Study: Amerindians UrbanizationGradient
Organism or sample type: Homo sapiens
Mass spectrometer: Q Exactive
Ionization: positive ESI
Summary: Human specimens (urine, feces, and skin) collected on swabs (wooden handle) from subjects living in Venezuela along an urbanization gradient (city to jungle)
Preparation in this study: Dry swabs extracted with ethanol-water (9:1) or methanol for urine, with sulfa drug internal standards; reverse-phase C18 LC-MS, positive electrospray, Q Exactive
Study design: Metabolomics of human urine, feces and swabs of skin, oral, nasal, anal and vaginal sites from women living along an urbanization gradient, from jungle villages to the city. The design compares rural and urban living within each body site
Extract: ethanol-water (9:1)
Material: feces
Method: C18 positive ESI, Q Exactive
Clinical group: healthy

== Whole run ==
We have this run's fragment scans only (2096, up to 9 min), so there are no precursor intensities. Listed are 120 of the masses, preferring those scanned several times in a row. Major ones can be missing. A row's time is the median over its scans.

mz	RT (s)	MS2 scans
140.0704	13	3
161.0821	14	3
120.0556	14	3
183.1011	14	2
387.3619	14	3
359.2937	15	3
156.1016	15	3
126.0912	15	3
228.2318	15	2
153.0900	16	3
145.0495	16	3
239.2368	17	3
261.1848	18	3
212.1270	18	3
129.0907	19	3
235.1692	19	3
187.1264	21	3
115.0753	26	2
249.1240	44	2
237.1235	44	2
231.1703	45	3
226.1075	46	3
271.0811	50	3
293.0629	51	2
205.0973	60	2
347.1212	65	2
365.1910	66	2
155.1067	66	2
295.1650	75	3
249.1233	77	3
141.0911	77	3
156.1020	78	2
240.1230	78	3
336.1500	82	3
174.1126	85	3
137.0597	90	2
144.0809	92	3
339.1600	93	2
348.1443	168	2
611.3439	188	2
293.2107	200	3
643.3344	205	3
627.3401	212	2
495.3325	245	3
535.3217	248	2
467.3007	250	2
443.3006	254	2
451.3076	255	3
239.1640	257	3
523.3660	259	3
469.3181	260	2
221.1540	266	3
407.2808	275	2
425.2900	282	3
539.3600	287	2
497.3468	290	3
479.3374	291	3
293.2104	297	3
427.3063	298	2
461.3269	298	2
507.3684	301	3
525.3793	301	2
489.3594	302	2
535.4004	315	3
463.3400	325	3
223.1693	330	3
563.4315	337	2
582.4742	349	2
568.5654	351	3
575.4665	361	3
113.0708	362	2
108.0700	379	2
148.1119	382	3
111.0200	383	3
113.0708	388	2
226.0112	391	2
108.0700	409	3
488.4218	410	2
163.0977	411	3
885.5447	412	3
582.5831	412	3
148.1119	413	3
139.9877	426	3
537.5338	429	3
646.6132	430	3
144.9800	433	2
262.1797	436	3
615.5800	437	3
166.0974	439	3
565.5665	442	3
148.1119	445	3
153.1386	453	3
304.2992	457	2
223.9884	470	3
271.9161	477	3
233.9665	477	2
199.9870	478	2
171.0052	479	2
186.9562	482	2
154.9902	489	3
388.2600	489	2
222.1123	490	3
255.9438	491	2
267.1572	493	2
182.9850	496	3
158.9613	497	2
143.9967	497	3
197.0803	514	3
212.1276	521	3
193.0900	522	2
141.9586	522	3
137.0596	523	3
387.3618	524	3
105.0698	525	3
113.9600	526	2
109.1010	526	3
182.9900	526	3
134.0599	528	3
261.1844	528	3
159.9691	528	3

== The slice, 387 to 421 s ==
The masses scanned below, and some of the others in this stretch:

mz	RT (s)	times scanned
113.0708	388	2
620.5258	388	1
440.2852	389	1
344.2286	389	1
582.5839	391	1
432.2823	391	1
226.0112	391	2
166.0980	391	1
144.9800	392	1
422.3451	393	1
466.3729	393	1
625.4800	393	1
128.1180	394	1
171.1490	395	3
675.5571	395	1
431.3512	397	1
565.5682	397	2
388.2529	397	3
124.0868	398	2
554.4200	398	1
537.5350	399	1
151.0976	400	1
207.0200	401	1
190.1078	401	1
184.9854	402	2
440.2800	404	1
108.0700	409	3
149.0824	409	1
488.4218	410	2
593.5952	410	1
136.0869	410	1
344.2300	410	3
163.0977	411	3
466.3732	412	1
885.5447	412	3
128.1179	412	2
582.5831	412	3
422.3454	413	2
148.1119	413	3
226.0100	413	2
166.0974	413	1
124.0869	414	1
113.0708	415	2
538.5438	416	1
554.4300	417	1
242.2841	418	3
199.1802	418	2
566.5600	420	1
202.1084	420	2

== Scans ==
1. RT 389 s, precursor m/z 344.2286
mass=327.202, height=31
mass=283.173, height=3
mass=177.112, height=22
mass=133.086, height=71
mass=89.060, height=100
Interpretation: [M+NH4]+ of C14H30O8: heptaethylene glycol, OCCOCCOCCOCCOCCOCCOCCO. (p = 0.96). Class: Organooxygen compounds.
Chance of each structure for C14H30O8 [M+NH4]+: heptaethylene glycol, OCCOCCOCCOCCOCCOCCOCCO: 96%; something else: 4%

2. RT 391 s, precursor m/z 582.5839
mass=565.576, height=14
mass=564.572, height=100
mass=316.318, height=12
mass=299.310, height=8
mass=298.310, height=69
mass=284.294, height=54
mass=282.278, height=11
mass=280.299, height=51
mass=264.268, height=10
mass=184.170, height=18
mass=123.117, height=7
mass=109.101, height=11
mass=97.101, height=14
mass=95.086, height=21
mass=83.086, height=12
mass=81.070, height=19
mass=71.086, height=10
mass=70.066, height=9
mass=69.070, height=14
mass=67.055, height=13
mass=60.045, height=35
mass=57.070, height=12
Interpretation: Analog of Cer 34:0;O2; mass difference +42.0470, +C3H6. Formula C37H75NO3, [M+H]+. Treat the relationship as a lead only.

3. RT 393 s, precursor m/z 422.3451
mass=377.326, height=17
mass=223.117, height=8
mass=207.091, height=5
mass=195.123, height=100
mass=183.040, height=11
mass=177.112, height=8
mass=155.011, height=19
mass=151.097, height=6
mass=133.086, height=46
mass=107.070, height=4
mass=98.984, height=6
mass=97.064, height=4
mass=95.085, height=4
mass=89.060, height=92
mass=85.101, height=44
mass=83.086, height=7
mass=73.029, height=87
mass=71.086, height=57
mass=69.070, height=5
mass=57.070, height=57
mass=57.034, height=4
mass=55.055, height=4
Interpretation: Peaks explained: 195.123 C8H19O5+, 73.029 C3H5O2+, 71.086 C5H11+, 57.070 C4H9+. C22H48NO6+; most likely C22H44O6 as [M+NH4]+. No structure assigned. (p = 0.93). Class: Carboxylic acids and derivatives.
Chance of each structure for C22H44O6 [M+NH4]+: CCCCCCCCCCCCCOCCOCCOCCOCCOC=O (in silico): 20%; something else: 80%

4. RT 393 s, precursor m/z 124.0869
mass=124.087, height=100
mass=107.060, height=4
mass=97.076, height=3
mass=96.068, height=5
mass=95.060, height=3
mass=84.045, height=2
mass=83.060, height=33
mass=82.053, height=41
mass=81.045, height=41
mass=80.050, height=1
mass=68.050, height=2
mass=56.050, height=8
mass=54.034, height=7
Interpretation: Ion formula C6H10N3+; adduct and structure open. (p = 1.00)

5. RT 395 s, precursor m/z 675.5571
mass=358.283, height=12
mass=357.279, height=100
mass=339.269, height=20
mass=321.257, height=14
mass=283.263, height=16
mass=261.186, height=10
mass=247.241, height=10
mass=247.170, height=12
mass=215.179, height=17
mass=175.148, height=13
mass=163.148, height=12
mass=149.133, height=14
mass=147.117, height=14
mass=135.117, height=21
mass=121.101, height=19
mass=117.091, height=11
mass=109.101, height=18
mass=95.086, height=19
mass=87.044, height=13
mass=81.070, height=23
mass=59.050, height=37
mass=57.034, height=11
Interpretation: C42H75O6+; most likely C42H74O6 as [M+H]+. No structure assigned. A better scan would help confirm this. (p = 0.79).
Chance of each structure for C42H74O6 [M+H]+: CCCCCCC(O)CCCCCCCCCCC(=O)OC1CCC2(C)C(CCC3C2CC(O)C2(C)C(C(C)CCC(=O)O)CCC32)C1 (in silico): 6%; CCCCCCC(O)CCCCCCCCCCC(=O)OC1CCC2(C)C(C1)CC(O)C1C2CCC2(C)C(C(C)CCC(=O)O)CCC12 (in silico): 4%; something else: 90%

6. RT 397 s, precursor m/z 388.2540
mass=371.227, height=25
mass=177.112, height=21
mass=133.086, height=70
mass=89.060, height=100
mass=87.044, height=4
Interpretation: [M+NH4]+ of C16H34O9: Octaethylene glycol, OCCOCCOCCOCCOCCOCCOCCOCCO, or an isomer much like it. (p = 0.94). Class: Organooxygen compounds.
Chance of each structure for C16H34O9 [M+NH4]+: Octaethylene glycol, OCCOCCOCCOCCOCCOCCOCCOCCO: 46%; something else: 54%

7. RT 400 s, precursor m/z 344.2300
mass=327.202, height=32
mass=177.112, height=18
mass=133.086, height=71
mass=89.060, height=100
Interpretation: [M+NH4]+ of C14H30O8: heptaethylene glycol, OCCOCCOCCOCCOCCOCCOCCO. (p = 0.96).
Chance of each structure for C14H30O8 [M+NH4]+: heptaethylene glycol, OCCOCCOCCOCCOCCOCCOCCO: 96%; something else: 4%

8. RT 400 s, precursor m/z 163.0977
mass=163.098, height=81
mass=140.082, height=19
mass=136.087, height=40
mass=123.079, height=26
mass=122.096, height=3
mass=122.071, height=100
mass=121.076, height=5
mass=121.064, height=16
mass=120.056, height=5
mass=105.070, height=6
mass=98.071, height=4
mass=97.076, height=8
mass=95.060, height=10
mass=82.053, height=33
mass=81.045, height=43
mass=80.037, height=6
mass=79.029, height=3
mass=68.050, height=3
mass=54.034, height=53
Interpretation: Ion formula C8H11N4+; adduct and structure open. (p = 1.00)

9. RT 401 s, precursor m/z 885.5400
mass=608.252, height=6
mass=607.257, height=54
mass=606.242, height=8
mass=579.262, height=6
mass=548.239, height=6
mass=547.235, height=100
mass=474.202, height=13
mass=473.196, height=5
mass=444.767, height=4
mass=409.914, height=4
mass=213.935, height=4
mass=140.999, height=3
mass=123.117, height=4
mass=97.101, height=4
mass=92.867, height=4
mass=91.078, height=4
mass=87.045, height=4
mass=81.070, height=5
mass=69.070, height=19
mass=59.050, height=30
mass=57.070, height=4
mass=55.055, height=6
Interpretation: Peaks explained: 69.070 C5H9+, 59.050 C3H7O+. Ion formula probably C45H83NaO13P+.

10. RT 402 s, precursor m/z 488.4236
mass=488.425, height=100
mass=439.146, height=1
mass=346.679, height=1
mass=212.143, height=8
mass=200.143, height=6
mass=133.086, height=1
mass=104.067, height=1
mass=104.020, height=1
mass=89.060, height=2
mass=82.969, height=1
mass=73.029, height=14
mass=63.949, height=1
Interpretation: By mass alone: 89.060 C4H9O2+, 73.029 C3H5O2+. Commonly read as 89.060 (polyethylene glycol unit), though other structures fit.

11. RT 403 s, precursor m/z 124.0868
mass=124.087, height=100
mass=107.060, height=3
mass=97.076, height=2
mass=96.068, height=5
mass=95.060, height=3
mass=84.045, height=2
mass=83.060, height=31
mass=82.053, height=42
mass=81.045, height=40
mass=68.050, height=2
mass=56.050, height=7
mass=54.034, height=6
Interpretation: Assigned ions: 83.060 C4H7N2+, 81.045 C4H5N2+. Ion formula C6H10N3+; adduct and structure open. (p = 1.00)

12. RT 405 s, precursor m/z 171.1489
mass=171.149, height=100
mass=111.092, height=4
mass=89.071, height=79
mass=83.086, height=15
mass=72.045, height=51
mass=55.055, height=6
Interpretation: Assigned product ions: 111.092 C6H11N2+, 89.071 C3H9N2O+, 83.086 C6H11+, 72.045 C3H6NO+, 55.055 C4H7+. C9H19N2O+; most likely C9H18N2O as [M+H]+. No structure assigned. (p = 0.91).
Chance of each structure for C9H18N2O [M+H]+: 3-Cyclohexyl-1,1-dimethylurea, CN(C)C(=O)NC1CCCCC1: 28%; something else: 72%

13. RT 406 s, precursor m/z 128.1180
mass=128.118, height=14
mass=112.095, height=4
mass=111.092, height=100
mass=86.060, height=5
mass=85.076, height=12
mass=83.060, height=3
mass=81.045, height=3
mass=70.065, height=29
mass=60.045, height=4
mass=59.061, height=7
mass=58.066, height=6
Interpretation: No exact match. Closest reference: 1-Methylhistamine, Cn1cnc(CCN)c1 ([M+H]+ 126.1026), shifted by +2.0157 (+H2). That gives C6H13N3 ([M+H]+). Treat the relationship as a lead only.

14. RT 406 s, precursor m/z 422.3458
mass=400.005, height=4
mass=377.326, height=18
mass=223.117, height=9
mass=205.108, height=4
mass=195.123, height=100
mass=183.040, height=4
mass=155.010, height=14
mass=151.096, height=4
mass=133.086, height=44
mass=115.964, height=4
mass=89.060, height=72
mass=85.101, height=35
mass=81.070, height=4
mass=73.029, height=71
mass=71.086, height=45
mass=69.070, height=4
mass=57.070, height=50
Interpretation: Peaks explained: 195.123 C8H19O5+, 73.029 C3H5O2+, 71.086 C5H11+, 57.070 C4H9+. C22H48NO6+; most likely C22H44O6 as [M+NH4]+. No structure assigned. (p = 0.94). Class: Carboxylic acids and derivatives.
Chance of each structure for C22H44O6 [M+NH4]+: CCCCCCCCCCCCCOCCOCCOCCOCCOC=O (in silico): 20%; something else: 80%

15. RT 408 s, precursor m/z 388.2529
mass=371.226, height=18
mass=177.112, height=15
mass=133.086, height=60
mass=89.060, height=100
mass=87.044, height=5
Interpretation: [M+NH4]+ of C16H34O9: Octaethylene glycol, OCCOCCOCCOCCOCCOCCOCCOCCO, or an isomer much like it. (p = 0.92). Class: Organooxygen compounds.
Chance of each structure for C16H34O9 [M+NH4]+: Octaethylene glycol, OCCOCCOCCOCCOCCOCCOCCOCCO: 45%; something else: 55%

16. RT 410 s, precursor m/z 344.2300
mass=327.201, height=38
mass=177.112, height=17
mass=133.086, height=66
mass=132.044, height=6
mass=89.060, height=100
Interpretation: Assigned ions: 327.201 C14H31O8+, 177.112 C8H17O4+, 133.086 C6H13O3+, 89.060 C4H9O2+. [M+NH4]+ of C14H30O8: heptaethylene glycol, OCCOCCOCCOCCOCCOCCOCCO. (p = 0.95). Class: Organooxygen compounds.
Chance of each structure for C14H30O8 [M+NH4]+: heptaethylene glycol, OCCOCCOCCOCCOCCOCCOCCO: 95%; something else: 5%

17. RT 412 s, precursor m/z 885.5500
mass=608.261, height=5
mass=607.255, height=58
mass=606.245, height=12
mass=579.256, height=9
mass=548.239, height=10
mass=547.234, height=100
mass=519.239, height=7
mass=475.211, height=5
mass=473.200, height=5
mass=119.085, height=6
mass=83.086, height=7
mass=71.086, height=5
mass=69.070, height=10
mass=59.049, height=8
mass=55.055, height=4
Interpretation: Assigned product ions: 607.255 C35H35N4O6+, 547.234 C33H31N4O4+. [M+H]+ of C55H72N4O6; a weak lead is Pheophytin-b, C=Cc1c(C)c2cc3nc(c4c5[nH]c(cc6nc(cc1[nH]2)C(C=O)=C6CC)c(C)c5C(=O)C4C(=O)OC)C(CCC(=O)OCC=C(C)CCCC(C)CCCC(C)CCCC(C)C)C3C or something close to it. (p = 0.64) Class: Tetrapyrroles and derivatives.

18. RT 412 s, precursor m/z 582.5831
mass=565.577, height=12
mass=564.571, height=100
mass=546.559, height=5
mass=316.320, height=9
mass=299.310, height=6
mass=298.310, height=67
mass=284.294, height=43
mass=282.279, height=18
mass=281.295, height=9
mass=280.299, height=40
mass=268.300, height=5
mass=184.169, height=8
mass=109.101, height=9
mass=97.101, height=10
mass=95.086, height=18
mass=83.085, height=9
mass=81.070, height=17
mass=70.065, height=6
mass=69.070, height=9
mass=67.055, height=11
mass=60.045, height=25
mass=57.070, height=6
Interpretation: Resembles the [M+H]+ spectrum of Cer 34:0;O2 (m/z 540.5350); the precursor differs by +C3H6. Likely C37H75NO3, observed as [M+H]+. The scaffold is a hypothesis.

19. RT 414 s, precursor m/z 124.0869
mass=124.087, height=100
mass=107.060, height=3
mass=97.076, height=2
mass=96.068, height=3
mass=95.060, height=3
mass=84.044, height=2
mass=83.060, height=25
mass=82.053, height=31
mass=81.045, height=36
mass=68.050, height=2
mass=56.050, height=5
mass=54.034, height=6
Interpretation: Ion formula C6H10N3+; adduct and structure open. (p = 1.00)

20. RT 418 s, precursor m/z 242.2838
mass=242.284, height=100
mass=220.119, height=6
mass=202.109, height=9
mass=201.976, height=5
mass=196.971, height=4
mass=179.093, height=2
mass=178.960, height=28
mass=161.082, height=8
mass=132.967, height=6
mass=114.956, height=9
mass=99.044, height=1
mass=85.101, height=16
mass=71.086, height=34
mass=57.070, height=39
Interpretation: Ion formula C16H36N+; adduct and structure open. (p = 1.00) Class: Organonitrogen compounds. May be an in-source fragment.

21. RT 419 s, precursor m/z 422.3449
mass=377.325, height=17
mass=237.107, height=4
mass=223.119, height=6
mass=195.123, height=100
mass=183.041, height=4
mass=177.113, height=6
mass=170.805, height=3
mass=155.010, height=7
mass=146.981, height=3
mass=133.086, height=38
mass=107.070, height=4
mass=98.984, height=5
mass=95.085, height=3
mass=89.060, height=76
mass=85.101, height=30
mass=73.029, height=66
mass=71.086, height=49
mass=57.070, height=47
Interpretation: C22H48NO6+; most likely C22H44O6 as [M+NH4]+. No structure assigned. (p = 0.94). Class: Carboxylic acids and derivatives.
Chance of each structure for C22H44O6 [M+NH4]+: CCCCCCCCCCCCCOCCOCCOCCOCCOC=O (in silico): 20%; something else: 80%

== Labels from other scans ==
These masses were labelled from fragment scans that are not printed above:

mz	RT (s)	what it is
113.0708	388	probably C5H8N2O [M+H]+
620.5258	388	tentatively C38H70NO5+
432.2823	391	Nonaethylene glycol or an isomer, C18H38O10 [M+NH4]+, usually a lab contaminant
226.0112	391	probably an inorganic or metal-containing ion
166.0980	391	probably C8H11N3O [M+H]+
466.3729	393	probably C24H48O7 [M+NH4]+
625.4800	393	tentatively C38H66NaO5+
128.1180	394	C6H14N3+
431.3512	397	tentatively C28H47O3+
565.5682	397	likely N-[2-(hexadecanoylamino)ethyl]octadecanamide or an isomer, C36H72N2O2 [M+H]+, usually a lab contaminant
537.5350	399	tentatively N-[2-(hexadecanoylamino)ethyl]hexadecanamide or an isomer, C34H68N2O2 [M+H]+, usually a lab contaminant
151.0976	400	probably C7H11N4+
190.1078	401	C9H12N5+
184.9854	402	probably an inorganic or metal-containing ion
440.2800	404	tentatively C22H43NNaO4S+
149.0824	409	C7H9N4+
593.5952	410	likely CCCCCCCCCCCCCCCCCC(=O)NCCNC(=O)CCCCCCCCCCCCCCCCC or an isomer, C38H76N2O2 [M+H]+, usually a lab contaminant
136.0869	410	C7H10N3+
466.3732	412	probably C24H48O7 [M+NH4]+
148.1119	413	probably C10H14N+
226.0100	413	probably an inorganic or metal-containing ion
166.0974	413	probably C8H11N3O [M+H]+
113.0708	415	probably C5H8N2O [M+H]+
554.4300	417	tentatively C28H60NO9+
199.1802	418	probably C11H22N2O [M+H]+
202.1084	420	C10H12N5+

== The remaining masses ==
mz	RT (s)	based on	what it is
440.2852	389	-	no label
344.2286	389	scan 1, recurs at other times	heptaethylene glycol, C14H30O8 [M+NH4]+, usually a lab contaminant (perhaps background, or a peak's tail)
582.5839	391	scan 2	probably C37H75NO3 [M+H]+
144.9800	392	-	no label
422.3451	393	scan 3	probably C22H44O6 [M+NH4]+
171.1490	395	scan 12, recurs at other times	probably C9H18N2O [M+H]+ (perhaps background, or a peak's tail)
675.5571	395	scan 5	probably C42H74O6 [M+H]+
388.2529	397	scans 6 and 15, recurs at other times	Octaethylene glycol or an isomer, C16H34O9 [M+NH4]+, usually a lab contaminant (perhaps background, or a peak's tail)
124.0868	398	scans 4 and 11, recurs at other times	C6H10N3+ (perhaps background, or a peak's tail)
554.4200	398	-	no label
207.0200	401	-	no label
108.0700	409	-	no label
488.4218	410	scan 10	no label
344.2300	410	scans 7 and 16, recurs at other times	heptaethylene glycol, C14H30O8 [M+NH4]+, usually a lab contaminant (perhaps background, or a peak's tail)
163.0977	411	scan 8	C8H11N4+
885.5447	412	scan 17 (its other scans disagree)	tentatively Pheophytin-b or an isomer, C55H72N4O6 [M+H]+
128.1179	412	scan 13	probably C6H13N3 [M+H]+
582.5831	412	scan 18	probably C37H75NO3 [M+H]+
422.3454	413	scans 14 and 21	probably C22H44O6 [M+NH4]+
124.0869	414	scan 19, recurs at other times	C6H10N3+ (perhaps background, or a peak's tail)
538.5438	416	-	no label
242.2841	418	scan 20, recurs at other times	C16H36N+ (perhaps background, or a peak's tail)
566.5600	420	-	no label